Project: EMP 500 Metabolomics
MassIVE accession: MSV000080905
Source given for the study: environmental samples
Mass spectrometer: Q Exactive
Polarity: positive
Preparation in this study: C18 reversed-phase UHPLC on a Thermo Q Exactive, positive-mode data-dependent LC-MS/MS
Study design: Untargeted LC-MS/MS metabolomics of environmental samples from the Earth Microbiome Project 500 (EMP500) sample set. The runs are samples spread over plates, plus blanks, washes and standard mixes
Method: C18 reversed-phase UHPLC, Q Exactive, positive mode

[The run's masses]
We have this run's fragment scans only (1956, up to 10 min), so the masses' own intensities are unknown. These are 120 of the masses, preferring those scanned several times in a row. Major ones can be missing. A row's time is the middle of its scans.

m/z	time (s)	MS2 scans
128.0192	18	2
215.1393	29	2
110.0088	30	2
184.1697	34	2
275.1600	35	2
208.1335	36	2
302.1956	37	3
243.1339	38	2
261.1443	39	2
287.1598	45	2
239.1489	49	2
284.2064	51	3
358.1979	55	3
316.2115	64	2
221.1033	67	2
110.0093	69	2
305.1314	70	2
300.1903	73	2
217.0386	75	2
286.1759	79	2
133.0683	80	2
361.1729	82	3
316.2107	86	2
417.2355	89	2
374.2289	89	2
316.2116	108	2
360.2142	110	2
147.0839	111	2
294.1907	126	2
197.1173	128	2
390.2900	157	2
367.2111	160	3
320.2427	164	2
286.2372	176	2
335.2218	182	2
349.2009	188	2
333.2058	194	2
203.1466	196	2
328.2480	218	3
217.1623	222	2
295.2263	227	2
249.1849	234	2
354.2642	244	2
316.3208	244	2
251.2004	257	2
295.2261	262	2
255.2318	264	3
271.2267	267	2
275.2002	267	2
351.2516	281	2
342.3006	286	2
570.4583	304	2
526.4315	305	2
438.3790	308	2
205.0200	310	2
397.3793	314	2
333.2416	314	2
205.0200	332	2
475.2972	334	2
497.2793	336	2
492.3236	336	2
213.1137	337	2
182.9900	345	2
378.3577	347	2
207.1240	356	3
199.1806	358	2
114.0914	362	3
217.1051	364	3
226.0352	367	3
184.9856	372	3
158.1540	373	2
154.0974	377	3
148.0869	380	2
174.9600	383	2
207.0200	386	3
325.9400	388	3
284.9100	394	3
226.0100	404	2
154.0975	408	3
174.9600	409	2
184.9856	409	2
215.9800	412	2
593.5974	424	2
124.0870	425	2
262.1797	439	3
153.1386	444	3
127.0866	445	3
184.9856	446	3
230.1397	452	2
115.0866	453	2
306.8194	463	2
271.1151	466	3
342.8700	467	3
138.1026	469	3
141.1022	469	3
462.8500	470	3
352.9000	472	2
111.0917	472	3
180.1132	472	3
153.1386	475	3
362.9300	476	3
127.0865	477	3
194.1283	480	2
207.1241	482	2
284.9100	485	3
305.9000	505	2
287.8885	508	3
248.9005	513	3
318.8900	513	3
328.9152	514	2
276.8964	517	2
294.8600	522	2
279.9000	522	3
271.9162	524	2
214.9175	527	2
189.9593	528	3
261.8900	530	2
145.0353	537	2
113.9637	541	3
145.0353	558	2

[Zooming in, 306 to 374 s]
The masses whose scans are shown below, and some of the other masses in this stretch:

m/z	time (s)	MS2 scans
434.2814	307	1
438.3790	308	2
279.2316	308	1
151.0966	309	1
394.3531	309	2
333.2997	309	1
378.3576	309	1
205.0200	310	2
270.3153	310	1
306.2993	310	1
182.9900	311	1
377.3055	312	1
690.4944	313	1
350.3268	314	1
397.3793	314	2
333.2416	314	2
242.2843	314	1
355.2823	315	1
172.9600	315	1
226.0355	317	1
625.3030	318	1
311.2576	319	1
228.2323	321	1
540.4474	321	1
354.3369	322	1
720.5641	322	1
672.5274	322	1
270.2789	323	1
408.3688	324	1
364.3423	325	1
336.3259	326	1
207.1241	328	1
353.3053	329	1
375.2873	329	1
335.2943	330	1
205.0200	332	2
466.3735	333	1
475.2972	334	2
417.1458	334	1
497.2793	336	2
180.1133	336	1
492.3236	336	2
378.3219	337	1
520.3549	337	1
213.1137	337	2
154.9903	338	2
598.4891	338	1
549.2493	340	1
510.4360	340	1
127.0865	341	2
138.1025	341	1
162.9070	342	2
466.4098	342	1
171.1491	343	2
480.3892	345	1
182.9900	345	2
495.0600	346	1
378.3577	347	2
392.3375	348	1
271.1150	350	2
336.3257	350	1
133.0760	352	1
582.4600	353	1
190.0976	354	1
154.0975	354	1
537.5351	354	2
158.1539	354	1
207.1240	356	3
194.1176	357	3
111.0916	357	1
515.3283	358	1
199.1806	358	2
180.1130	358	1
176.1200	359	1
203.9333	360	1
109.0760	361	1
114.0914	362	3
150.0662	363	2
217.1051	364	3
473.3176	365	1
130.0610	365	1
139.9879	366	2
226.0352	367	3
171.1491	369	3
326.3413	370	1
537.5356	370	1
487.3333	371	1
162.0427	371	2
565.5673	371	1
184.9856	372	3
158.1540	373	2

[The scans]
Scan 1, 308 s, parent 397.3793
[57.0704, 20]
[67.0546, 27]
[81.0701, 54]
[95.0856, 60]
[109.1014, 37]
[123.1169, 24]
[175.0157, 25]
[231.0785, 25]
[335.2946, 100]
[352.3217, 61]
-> Best ion formula, uncertain: C24H49N2O2+. Another ion of the same compound would help confirm this. Confidence 0.58.
Peak assignments: m/z 352.3217 C22H42NO2+; m/z 123.1169 C9H15+; m/z 109.1014 C8H13+; m/z 95.0856 C7H11+; m/z 81.0701 C6H9+; m/z 67.0546 C5H7+; m/z 57.0704 C4H9+

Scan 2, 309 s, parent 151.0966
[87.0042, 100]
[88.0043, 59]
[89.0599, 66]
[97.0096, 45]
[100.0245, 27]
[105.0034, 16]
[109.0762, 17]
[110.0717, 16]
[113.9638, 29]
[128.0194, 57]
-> Ion formula C6H15O4+; adduct and structure open. Some main peaks are unassigned, so the spectrum may be mixed.

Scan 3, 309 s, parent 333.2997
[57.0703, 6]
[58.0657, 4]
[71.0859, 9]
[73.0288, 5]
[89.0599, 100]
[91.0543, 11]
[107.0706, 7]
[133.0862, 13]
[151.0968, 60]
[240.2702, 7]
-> Tentatively 2-[2-(2-tridecoxyethoxy)ethoxy]ethanol, CCCCCCCCCCCCCOCCOCCOCCO or a related isomer (C19H40O4, [M+H]+). Confidence 0.60. Class: Organooxygen compounds.
Peak assignments: m/z 151.0968 C6H15O4+; m/z 107.0706 C4H11O3+; m/z 91.0543 C7H7+; m/z 73.0288 C3H5O2+; m/z 71.0859 C5H11+; m/z 57.0703 C4H9+

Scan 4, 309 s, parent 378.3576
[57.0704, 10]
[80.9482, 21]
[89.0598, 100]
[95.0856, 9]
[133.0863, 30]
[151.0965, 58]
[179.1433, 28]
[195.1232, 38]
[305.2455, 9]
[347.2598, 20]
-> Best ion formula, uncertain: C21H48NO4+. Confidence 0.58.
Chance of each structure for C21H44O4 [M+NH4]+: 2-[2-(2-pentadecoxyethoxy)ethoxy]ethanol, CCCCCCCCCCCCCCCOCCOCCOCCO, p=14%; none of these, p=86%
Peak assignments: m/z 179.1433 C12H19O+; m/z 151.0965 C6H15O4+; m/z 95.0856 C7H11+; m/z 57.0704 C4H9+

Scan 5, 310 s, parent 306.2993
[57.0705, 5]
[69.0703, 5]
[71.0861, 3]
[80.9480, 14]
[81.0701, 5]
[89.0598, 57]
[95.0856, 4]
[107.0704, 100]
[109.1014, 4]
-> Best ion formula, uncertain: C17H40NO3+. Confidence 0.64.
Peak assignments: m/z 109.1014 C8H13+; m/z 107.0704 C4H11O3+; m/z 81.0701 C6H9+; m/z 69.0703 C5H9+; m/z 57.0705 C4H9+

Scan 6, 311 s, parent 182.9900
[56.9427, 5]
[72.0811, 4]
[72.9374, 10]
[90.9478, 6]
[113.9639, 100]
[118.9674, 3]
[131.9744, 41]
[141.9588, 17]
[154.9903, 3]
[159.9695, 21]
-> Reads as inorganic or metal-containing ion. Confidence 0.80.

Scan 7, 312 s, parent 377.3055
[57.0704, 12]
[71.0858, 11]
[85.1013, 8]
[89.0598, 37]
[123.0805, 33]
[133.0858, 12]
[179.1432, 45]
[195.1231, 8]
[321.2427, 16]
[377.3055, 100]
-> Best ion formula, uncertain: C24H41O3+. Confidence 0.52.
Chance of each structure for C24H40O3 [M+H]+: CCCCCc1oc(C=CCCCCCCCCCCC(=O)O)c(C)c1C (in silico), p=20%; none of these, p=80%
Peak assignments: m/z 377.3055 precursor; m/z 321.2427 C20H33O3+; m/z 179.1432 C12H19O+; m/z 123.0805 C8H11O+; m/z 85.1013 C6H13+; m/z 71.0858 C5H11+; m/z 57.0704 C4H9+

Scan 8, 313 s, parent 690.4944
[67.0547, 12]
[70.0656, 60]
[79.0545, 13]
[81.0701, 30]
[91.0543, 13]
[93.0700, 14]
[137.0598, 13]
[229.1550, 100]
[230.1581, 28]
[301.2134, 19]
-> By mass alone: 93.0700 C7H9+, 91.0543 C7H7+, 81.0701 C6H9+, 79.0545 C6H7+, 70.0656 C4H8N+, 67.0547 C5H7+. Commonly read as 70.0656 (proline immonium), though other structures fit.

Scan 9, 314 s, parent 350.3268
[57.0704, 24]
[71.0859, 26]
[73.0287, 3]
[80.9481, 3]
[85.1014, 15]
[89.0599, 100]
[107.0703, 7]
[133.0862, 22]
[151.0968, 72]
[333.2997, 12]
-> Appears at about the same time as scan 3, and together they fit one molecule, C19H40O4, as [M+H]+ there and [M+NH4]+ here. Tentatively 2-[2-(2-tridecoxyethoxy)ethoxy]ethanol, CCCCCCCCCCCCCOCCOCCOCCO or a related isomer (C19H40O4, [M+NH4]+). Confidence 0.58.
Peak assignments: m/z 333.2997 C19H41O4+; m/z 151.0968 C6H15O4+; m/z 107.0703 C4H11O3+; m/z 85.1014 C6H13+; m/z 71.0859 C5H11+; m/z 57.0704 C4H9+

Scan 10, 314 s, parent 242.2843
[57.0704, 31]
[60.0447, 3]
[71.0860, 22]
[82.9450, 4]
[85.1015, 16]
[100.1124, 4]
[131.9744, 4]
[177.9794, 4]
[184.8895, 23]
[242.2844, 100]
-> Ion formula C16H36N+; adduct and structure open. A better scan would help confirm this. Confidence 0.97.
Peak assignments: m/z 242.2844 precursor; m/z 100.1124 C6H14N+; m/z 85.1015 C6H13+; m/z 71.0860 C5H11+; m/z 57.0704 C4H9+

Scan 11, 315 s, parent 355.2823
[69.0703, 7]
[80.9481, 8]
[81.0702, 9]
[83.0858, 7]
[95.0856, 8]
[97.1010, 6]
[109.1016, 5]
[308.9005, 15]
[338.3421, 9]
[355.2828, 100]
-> Best ion formula, uncertain: C19H40NaO4+. A better scan would help confirm this. Confidence 0.75.
Peak assignments: m/z 355.2828 precursor; m/z 109.1016 C8H13+; m/z 97.1010 C7H13+; m/z 95.0856 C7H11+; m/z 83.0858 C6H11+; m/z 81.0702 C6H9+; m/z 69.0703 C5H9+

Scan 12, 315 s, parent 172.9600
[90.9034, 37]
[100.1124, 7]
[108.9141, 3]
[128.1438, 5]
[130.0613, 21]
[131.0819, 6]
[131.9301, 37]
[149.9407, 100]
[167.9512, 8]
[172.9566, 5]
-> Reads as inorganic or metal-containing ion. Confidence 0.80.

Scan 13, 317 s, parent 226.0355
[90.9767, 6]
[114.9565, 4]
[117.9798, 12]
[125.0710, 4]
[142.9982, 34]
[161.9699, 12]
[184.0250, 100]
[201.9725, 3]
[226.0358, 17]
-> Reads as inorganic or metal-containing ion. A better scan would help confirm this. Confidence 0.78.

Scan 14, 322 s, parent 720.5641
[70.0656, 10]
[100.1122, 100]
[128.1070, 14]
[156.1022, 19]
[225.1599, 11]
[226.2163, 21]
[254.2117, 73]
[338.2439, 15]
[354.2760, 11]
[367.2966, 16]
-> By mass alone: 100.1122 C6H14N+, 70.0656 C4H8N+.

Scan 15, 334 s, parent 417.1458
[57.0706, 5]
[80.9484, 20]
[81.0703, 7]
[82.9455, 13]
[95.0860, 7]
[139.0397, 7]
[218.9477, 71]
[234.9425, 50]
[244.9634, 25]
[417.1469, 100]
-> By mass alone: 139.0397 C7H7O3+, 95.0860 C7H11+, 81.0703 C6H9+, 57.0706 C4H9+.

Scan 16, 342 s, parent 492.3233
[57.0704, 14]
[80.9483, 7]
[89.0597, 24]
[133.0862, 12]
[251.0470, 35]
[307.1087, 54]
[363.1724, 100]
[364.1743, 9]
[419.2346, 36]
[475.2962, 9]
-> Tentatively bis(2,4-ditert-butylphenyl) hydrogen phosphate, CC(C)(C)c1ccc(OP(=O)(O)Oc2ccc(C(C)(C)C)cc2C(C)(C)C)c(C(C)(C)C)c1 (C28H43O4P, [M+NH4]+). Confidence 0.63.
Chance of each structure for C28H43O4P [M+NH4]+: bis(2,4-ditert-butylphenyl) hydrogen phosphate, CC(C)(C)c1ccc(OP(=O)(O)Oc2ccc(C(C)(C)C)cc2C(C)(C)C)c(C(C)(C)C)c1, p=63%; bis(2,6-ditert-butylphenyl) hydrogen phosphate, CC(C)(C)c1cccc(C(C)(C)C)c1OP(=O)(O)Oc1c(C(C)(C)C)cccc1C(C)(C)C, p=4%; bis(3,5-ditert-butylphenyl) hydrogen phosphate, CC(C)(C)c1cc(OP(=O)(O)Oc2cc(C(C)(C)C)cc(C(C)(C)C)c2)cc(C(C)(C)C)c1, p=3%; none of these, p=30%
Peak assignments: m/z 475.2962 C28H44O4P+; m/z 419.2346 C24H36O4P+; m/z 363.1724 C20H28O4P+; m/z 307.1087 C16H20O4P+; m/z 251.0470 C12H12O4P+; m/z 57.0704 C4H9+

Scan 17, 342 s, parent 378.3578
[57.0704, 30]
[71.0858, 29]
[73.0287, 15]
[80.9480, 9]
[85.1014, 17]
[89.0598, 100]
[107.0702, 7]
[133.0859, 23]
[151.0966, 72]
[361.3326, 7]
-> [M+NH4]+ of C21H44O4; probably 2-[2-(2-pentadecoxyethoxy)ethoxy]ethanol, CCCCCCCCCCCCCCCOCCOCCOCCO or a near isomer. Confidence 0.70.
Peak assignments: m/z 361.3326 C21H45O4+; m/z 151.0966 C6H15O4+; m/z 107.0702 C4H11O3+; m/z 85.1014 C6H13+; m/z 73.0287 C3H5O2+; m/z 71.0858 C5H11+; m/z 57.0704 C4H9+

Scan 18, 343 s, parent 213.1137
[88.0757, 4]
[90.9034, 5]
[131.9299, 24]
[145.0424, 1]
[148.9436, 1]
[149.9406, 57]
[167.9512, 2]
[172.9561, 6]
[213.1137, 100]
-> Reads as inorganic or metal-containing ion. Confidence 0.80.

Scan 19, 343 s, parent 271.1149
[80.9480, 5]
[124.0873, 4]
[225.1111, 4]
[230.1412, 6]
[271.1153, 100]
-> Reads as inorganic or metal-containing ion. A better scan would help confirm this. Confidence 0.77.

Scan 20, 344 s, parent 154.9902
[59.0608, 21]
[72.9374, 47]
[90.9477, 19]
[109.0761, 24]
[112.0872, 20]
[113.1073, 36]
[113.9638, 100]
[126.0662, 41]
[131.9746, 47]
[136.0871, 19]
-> Reads as iron adduct ion (FeC4H7N2O+). Confidence 0.93.

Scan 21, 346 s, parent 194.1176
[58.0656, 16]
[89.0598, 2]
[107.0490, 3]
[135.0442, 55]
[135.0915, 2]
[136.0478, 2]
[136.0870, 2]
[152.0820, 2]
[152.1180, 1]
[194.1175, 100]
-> Likely formula C11H16NO2 ([M]+, ion C11H16NO2+). Confidence 0.87.
Chance of each structure for C11H16NO2 [M]+: (4-carboxyphenyl)methyl-trimethylazanium, C[N+](C)(C)Cc1ccc(C(=O)O)cc1, p=57%; (3-carboxyphenyl)methyl-trimethylazanium, C[N+](C)(C)Cc1cccc(C(=O)O)c1, p=6%; none of these, p=37%
Peak assignments: m/z 194.1175 precursor; m/z 135.0442 C8H7O2+; m/z 107.0490 C7H7O+; m/z 58.0656 C3H8N+

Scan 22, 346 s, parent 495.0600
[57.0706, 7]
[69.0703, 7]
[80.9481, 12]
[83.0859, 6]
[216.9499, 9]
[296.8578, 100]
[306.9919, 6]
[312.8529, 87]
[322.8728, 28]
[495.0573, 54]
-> By mass alone: 83.0859 C6H11+, 69.0703 C5H9+, 57.0706 C4H9+.

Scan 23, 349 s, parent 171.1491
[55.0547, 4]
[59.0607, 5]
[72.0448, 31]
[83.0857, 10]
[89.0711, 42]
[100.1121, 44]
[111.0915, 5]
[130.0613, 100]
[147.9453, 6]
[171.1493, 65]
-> Likely formula C9H18N2O ([M+H]+, ion C9H19N2O+). Confidence 0.91.
Peak assignments: m/z 171.1493 precursor; m/z 111.0915 C6H11N2+; m/z 100.1121 C6H14N+; m/z 89.0711 C3H9N2O+; m/z 83.0857 C6H11+; m/z 72.0448 C3H6NO+; m/z 59.0607 C2H7N2+; m/z 55.0547 C4H7+

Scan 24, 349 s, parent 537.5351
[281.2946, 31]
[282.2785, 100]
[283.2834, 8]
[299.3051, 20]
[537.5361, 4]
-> Tentatively N-[2-(hexadecanoylamino)ethyl]hexadecanamide, CCCCCCCCCCCCCCCC(=O)NCCNC(=O)CCCCCCCCCCCCCCC or a related isomer (C34H68N2O2, [M+H]+). Confidence 0.68. Class: Fatty Acyls.
Peak assignments: m/z 537.5361 precursor; m/z 299.3051 C18H39N2O+; m/z 282.2785 C18H36NO+; m/z 281.2946 C18H37N2+

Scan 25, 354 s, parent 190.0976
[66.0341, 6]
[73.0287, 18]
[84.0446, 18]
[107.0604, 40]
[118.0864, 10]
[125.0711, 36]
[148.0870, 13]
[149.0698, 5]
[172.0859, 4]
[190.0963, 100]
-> Likely formula C10H11N3O ([M+H]+, ion C10H12N3O+). Confidence 0.72.
Chance of each structure for C10H11N3O [M+H]+: Cc1cc(C)n2c(=O)cc(C)nc2n1 (in silico), p=12%; none of these, p=88%
Peak assignments: m/z 190.0963 precursor; m/z 148.0870 C8H10N3+; m/z 125.0711 C6H9N2O+; m/z 107.0604 C6H7N2+; m/z 84.0446 C4H6NO+; m/z 66.0341 C4H4N+

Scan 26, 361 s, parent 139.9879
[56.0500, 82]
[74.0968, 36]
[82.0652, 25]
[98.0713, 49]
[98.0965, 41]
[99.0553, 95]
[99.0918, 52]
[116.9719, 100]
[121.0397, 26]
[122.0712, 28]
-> Unassigned.

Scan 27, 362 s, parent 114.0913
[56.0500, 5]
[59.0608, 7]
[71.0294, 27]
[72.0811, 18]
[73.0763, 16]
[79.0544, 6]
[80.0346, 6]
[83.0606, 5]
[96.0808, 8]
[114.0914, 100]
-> Likely formula C6H11NO ([M+H]+, ion C6H12NO+).

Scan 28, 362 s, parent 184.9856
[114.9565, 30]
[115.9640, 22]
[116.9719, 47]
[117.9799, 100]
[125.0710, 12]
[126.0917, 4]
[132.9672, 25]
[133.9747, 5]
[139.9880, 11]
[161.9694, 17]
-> Reads as inorganic or metal-containing ion. Confidence 0.80.

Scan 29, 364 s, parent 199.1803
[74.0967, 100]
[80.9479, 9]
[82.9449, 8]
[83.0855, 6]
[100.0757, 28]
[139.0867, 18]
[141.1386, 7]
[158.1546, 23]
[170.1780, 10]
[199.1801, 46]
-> Likely formula C11H22N2O ([M+H]+, ion C11H23N2O+). Confidence 0.84.
Chance of each structure for C11H22N2O [M+H]+: 3-cyclohexyl-1,1-diethylurea, CCN(CC)C(=O)NC1CCCCC1, p=36%; none of these, p=64%
Peak assignments: m/z 199.1801 precursor; m/z 158.1546 C9H20NO+; m/z 141.1386 C8H17N2+; m/z 100.0757 C5H10NO+; m/z 83.0855 C6H11+; m/z 74.0967 C4H12N+

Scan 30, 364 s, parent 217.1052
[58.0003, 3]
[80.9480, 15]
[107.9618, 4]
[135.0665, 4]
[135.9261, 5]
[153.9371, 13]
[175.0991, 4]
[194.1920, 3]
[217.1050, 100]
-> Reads as inorganic or metal-containing ion. A better scan would help confirm this. Confidence 0.78.

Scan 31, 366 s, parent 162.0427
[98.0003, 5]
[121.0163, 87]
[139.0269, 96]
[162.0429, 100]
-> Reads as calcium adduct ion (CaC2H10N4O2+). Confidence 0.67.

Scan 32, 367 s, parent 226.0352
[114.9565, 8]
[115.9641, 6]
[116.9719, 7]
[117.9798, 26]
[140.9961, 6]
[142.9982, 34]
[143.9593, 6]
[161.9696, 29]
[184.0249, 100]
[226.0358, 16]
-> Reads as inorganic or metal-containing ion. A better scan would help confirm this. Confidence 0.78.

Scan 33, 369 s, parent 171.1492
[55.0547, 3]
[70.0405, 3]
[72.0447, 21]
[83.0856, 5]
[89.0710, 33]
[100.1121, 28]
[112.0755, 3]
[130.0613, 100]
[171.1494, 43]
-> Likely formula C9H18N2O ([M+H]+, ion C9H19N2O+).

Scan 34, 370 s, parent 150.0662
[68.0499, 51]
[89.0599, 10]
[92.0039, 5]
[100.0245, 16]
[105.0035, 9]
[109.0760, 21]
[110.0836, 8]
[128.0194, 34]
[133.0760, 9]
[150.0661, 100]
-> Best ion formula, uncertain: C7H8N3O+. The call may need more than this one scan.

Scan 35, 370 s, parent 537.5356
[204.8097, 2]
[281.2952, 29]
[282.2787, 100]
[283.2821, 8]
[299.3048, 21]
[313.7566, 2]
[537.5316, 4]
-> Tentatively N-[2-(hexadecanoylamino)ethyl]hexadecanamide, CCCCCCCCCCCCCCCC(=O)NCCNC(=O)CCCCCCCCCCCCCCC or a related isomer (C34H68N2O2, [M+H]+). Confidence 0.68.
Peak assignments: m/z 537.5316 precursor; m/z 299.3048 C18H39N2O+; m/z 282.2787 C18H36NO+; m/z 281.2952 C18H37N2+

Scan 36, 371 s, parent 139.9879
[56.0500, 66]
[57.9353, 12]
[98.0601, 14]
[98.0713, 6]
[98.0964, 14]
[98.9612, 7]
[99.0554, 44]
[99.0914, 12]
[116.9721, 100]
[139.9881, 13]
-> Reads as nickel adduct ion (NiC4H6N2+). Confidence 0.60.

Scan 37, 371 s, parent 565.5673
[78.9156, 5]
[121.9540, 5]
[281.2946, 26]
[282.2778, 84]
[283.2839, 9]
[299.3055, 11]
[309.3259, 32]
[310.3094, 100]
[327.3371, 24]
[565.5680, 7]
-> [M+H]+ of C36H72N2O2; probably N-[2-(hexadecanoylamino)ethyl]octadecanamide, CCCCCCCCCCCCCCCCCC(=O)NCCNC(=O)CCCCCCCCCCCCCCC or a near isomer. Confidence 0.73.
Peak assignments: m/z 565.5680 precursor; m/z 327.3371 C20H43N2O+; m/z 310.3094 C20H40NO+; m/z 309.3259 C20H41N2+; m/z 299.3055 C18H39N2O+; m/z 282.2778 C18H36NO+; m/z 281.2946 C18H37N2+

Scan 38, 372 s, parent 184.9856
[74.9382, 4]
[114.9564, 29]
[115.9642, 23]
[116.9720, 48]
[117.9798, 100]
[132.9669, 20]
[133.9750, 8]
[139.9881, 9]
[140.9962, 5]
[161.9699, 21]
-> Reads as inorganic or metal-containing ion. Confidence 0.80.

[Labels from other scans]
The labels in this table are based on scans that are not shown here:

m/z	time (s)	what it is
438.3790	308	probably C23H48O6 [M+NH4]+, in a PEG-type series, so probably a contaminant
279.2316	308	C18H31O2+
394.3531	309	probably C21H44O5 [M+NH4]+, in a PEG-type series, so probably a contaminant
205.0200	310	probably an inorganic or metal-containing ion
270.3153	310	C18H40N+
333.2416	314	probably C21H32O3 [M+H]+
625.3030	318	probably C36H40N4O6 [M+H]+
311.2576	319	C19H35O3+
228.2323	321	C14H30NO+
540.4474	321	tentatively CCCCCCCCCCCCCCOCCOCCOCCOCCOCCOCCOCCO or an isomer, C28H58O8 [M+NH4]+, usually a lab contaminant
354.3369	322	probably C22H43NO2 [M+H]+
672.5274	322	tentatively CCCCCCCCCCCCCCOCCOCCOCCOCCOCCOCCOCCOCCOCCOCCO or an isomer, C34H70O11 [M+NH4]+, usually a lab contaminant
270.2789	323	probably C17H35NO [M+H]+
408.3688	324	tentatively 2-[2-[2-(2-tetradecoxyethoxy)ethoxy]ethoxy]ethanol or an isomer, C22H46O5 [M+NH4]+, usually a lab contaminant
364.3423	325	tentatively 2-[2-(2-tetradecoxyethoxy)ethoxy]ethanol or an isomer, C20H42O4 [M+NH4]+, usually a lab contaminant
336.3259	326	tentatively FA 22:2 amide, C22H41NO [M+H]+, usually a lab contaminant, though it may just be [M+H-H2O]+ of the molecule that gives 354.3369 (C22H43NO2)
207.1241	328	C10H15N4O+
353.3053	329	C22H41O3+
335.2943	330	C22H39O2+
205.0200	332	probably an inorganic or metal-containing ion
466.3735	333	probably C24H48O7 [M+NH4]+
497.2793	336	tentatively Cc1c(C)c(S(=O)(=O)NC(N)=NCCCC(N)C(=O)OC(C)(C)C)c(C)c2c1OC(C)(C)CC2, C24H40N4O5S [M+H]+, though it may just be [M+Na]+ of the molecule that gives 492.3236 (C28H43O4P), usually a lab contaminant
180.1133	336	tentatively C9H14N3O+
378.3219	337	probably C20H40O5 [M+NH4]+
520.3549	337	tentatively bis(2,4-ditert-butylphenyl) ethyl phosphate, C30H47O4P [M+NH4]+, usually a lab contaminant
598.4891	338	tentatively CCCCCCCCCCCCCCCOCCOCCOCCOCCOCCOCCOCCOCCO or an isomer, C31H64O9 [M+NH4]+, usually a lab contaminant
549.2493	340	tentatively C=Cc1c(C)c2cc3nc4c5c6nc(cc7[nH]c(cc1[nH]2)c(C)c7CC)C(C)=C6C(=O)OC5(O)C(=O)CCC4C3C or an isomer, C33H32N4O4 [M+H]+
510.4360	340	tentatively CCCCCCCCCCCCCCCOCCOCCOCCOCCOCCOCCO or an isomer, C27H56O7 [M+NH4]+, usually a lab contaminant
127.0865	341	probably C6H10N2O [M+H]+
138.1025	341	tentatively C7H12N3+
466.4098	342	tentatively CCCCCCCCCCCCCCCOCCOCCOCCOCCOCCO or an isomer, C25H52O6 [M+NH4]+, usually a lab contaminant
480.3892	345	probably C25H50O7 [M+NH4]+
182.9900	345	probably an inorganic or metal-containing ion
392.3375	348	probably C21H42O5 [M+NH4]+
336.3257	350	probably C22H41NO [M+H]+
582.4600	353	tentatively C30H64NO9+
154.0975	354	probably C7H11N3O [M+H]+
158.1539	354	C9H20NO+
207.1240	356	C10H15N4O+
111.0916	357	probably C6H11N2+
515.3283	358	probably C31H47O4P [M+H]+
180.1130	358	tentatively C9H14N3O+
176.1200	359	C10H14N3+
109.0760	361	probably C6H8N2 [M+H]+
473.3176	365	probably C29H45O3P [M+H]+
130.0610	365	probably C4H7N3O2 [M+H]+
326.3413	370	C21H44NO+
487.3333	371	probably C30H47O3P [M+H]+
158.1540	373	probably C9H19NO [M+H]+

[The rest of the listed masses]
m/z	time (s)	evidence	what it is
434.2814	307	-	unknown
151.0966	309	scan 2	probably C6H15O4+ (the spectrum may be mixed)
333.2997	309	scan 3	tentatively 2-[2-(2-tridecoxyethoxy)ethoxy]ethanol or an isomer, C19H40O4 [M+H]+, usually a lab contaminant
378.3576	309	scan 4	tentatively C21H48NO4+
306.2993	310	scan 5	tentatively C17H40NO3+, in a PEG-type series, so probably a contaminant
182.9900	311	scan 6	probably an inorganic or metal-containing ion
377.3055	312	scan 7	tentatively C24H41O3+
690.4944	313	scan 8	unknown
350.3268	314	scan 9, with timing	probably [M+NH4]+ of the molecule that gives 333.2997 (tentatively 2-[2-(2-tridecoxyethoxy)ethoxy]ethanol or an isomer), usually a lab contaminant
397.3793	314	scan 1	tentatively C24H49N2O2+
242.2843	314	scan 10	probably C16H36N+
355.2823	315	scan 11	tentatively C19H40NaO4+
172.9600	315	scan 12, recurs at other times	probably an inorganic or metal-containing ion (perhaps background, or a peak's tail)
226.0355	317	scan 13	probably an inorganic or metal-containing ion
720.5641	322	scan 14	unknown
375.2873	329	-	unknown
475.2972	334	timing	probably [M+H]+ of the molecule that gives 492.3236 (C28H43O4P), usually a lab contaminant
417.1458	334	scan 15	unknown
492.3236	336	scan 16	tentatively bis(2,4-ditert-butylphenyl) hydrogen phosphate, C28H43O4P [M+NH4]+, usually a lab contaminant
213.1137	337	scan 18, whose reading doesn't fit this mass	unknown
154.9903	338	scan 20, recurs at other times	probably an iron adduct ion (perhaps background, or a peak's tail)
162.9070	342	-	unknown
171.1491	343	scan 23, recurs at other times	probably C9H18N2O [M+H]+ (perhaps background, or a peak's tail)
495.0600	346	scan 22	unknown
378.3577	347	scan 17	likely 2-[2-(2-pentadecoxyethoxy)ethoxy]ethanol or an isomer, C21H44O4 [M+NH4]+, usually a lab contaminant
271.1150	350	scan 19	probably an inorganic or metal-containing ion
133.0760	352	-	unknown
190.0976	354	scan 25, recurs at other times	probably C10H11N3O [M+H]+ (perhaps background, or a peak's tail)
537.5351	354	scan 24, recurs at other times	tentatively N-[2-(hexadecanoylamino)ethyl]hexadecanamide or an isomer, C34H68N2O2 [M+H]+, usually a lab contaminant (perhaps background, or a peak's tail)
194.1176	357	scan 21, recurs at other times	probably C11H16NO2 [M]+ (perhaps background, or a peak's tail)
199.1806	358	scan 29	probably C11H22N2O [M+H]+
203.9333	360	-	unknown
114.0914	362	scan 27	probably C6H11NO [M+H]+
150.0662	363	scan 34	tentatively C7H8N3O+
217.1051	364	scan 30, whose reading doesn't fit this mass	unknown
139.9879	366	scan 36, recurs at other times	probably a nickel adduct ion (perhaps background, or a peak's tail)
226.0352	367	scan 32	probably an inorganic or metal-containing ion
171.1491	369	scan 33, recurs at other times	probably C9H18N2O [M+H]+ (perhaps background, or a peak's tail)
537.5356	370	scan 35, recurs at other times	tentatively N-[2-(hexadecanoylamino)ethyl]hexadecanamide or an isomer, C34H68N2O2 [M+H]+, usually a lab contaminant (perhaps background, or a peak's tail)
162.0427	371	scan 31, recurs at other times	probably a calcium adduct ion (perhaps background, or a peak's tail)
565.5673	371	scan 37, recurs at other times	likely N-[2-(hexadecanoylamino)ethyl]octadecanamide or an isomer, C36H72N2O2 [M+H]+, usually a lab contaminant (perhaps background, or a peak's tail)
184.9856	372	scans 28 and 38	probably an inorganic or metal-containing ion

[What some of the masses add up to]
- At 309 s, 2 masses probably come from one molecule, tentatively 2-[2-(2-tridecoxyethoxy)ethoxy]ethanol or an isomer (C19H40O4), usually a lab contaminant: 333.2997 [M+H]+ and 350.3268 [M+NH4]+.
- At 336 s, 2 masses probably come from one molecule, tentatively bis(2,4-ditert-butylphenyl) hydrogen phosphate (C28H43O4P), usually a lab contaminant: 492.3236 [M+NH4]+ and 475.2972 [M+H]+.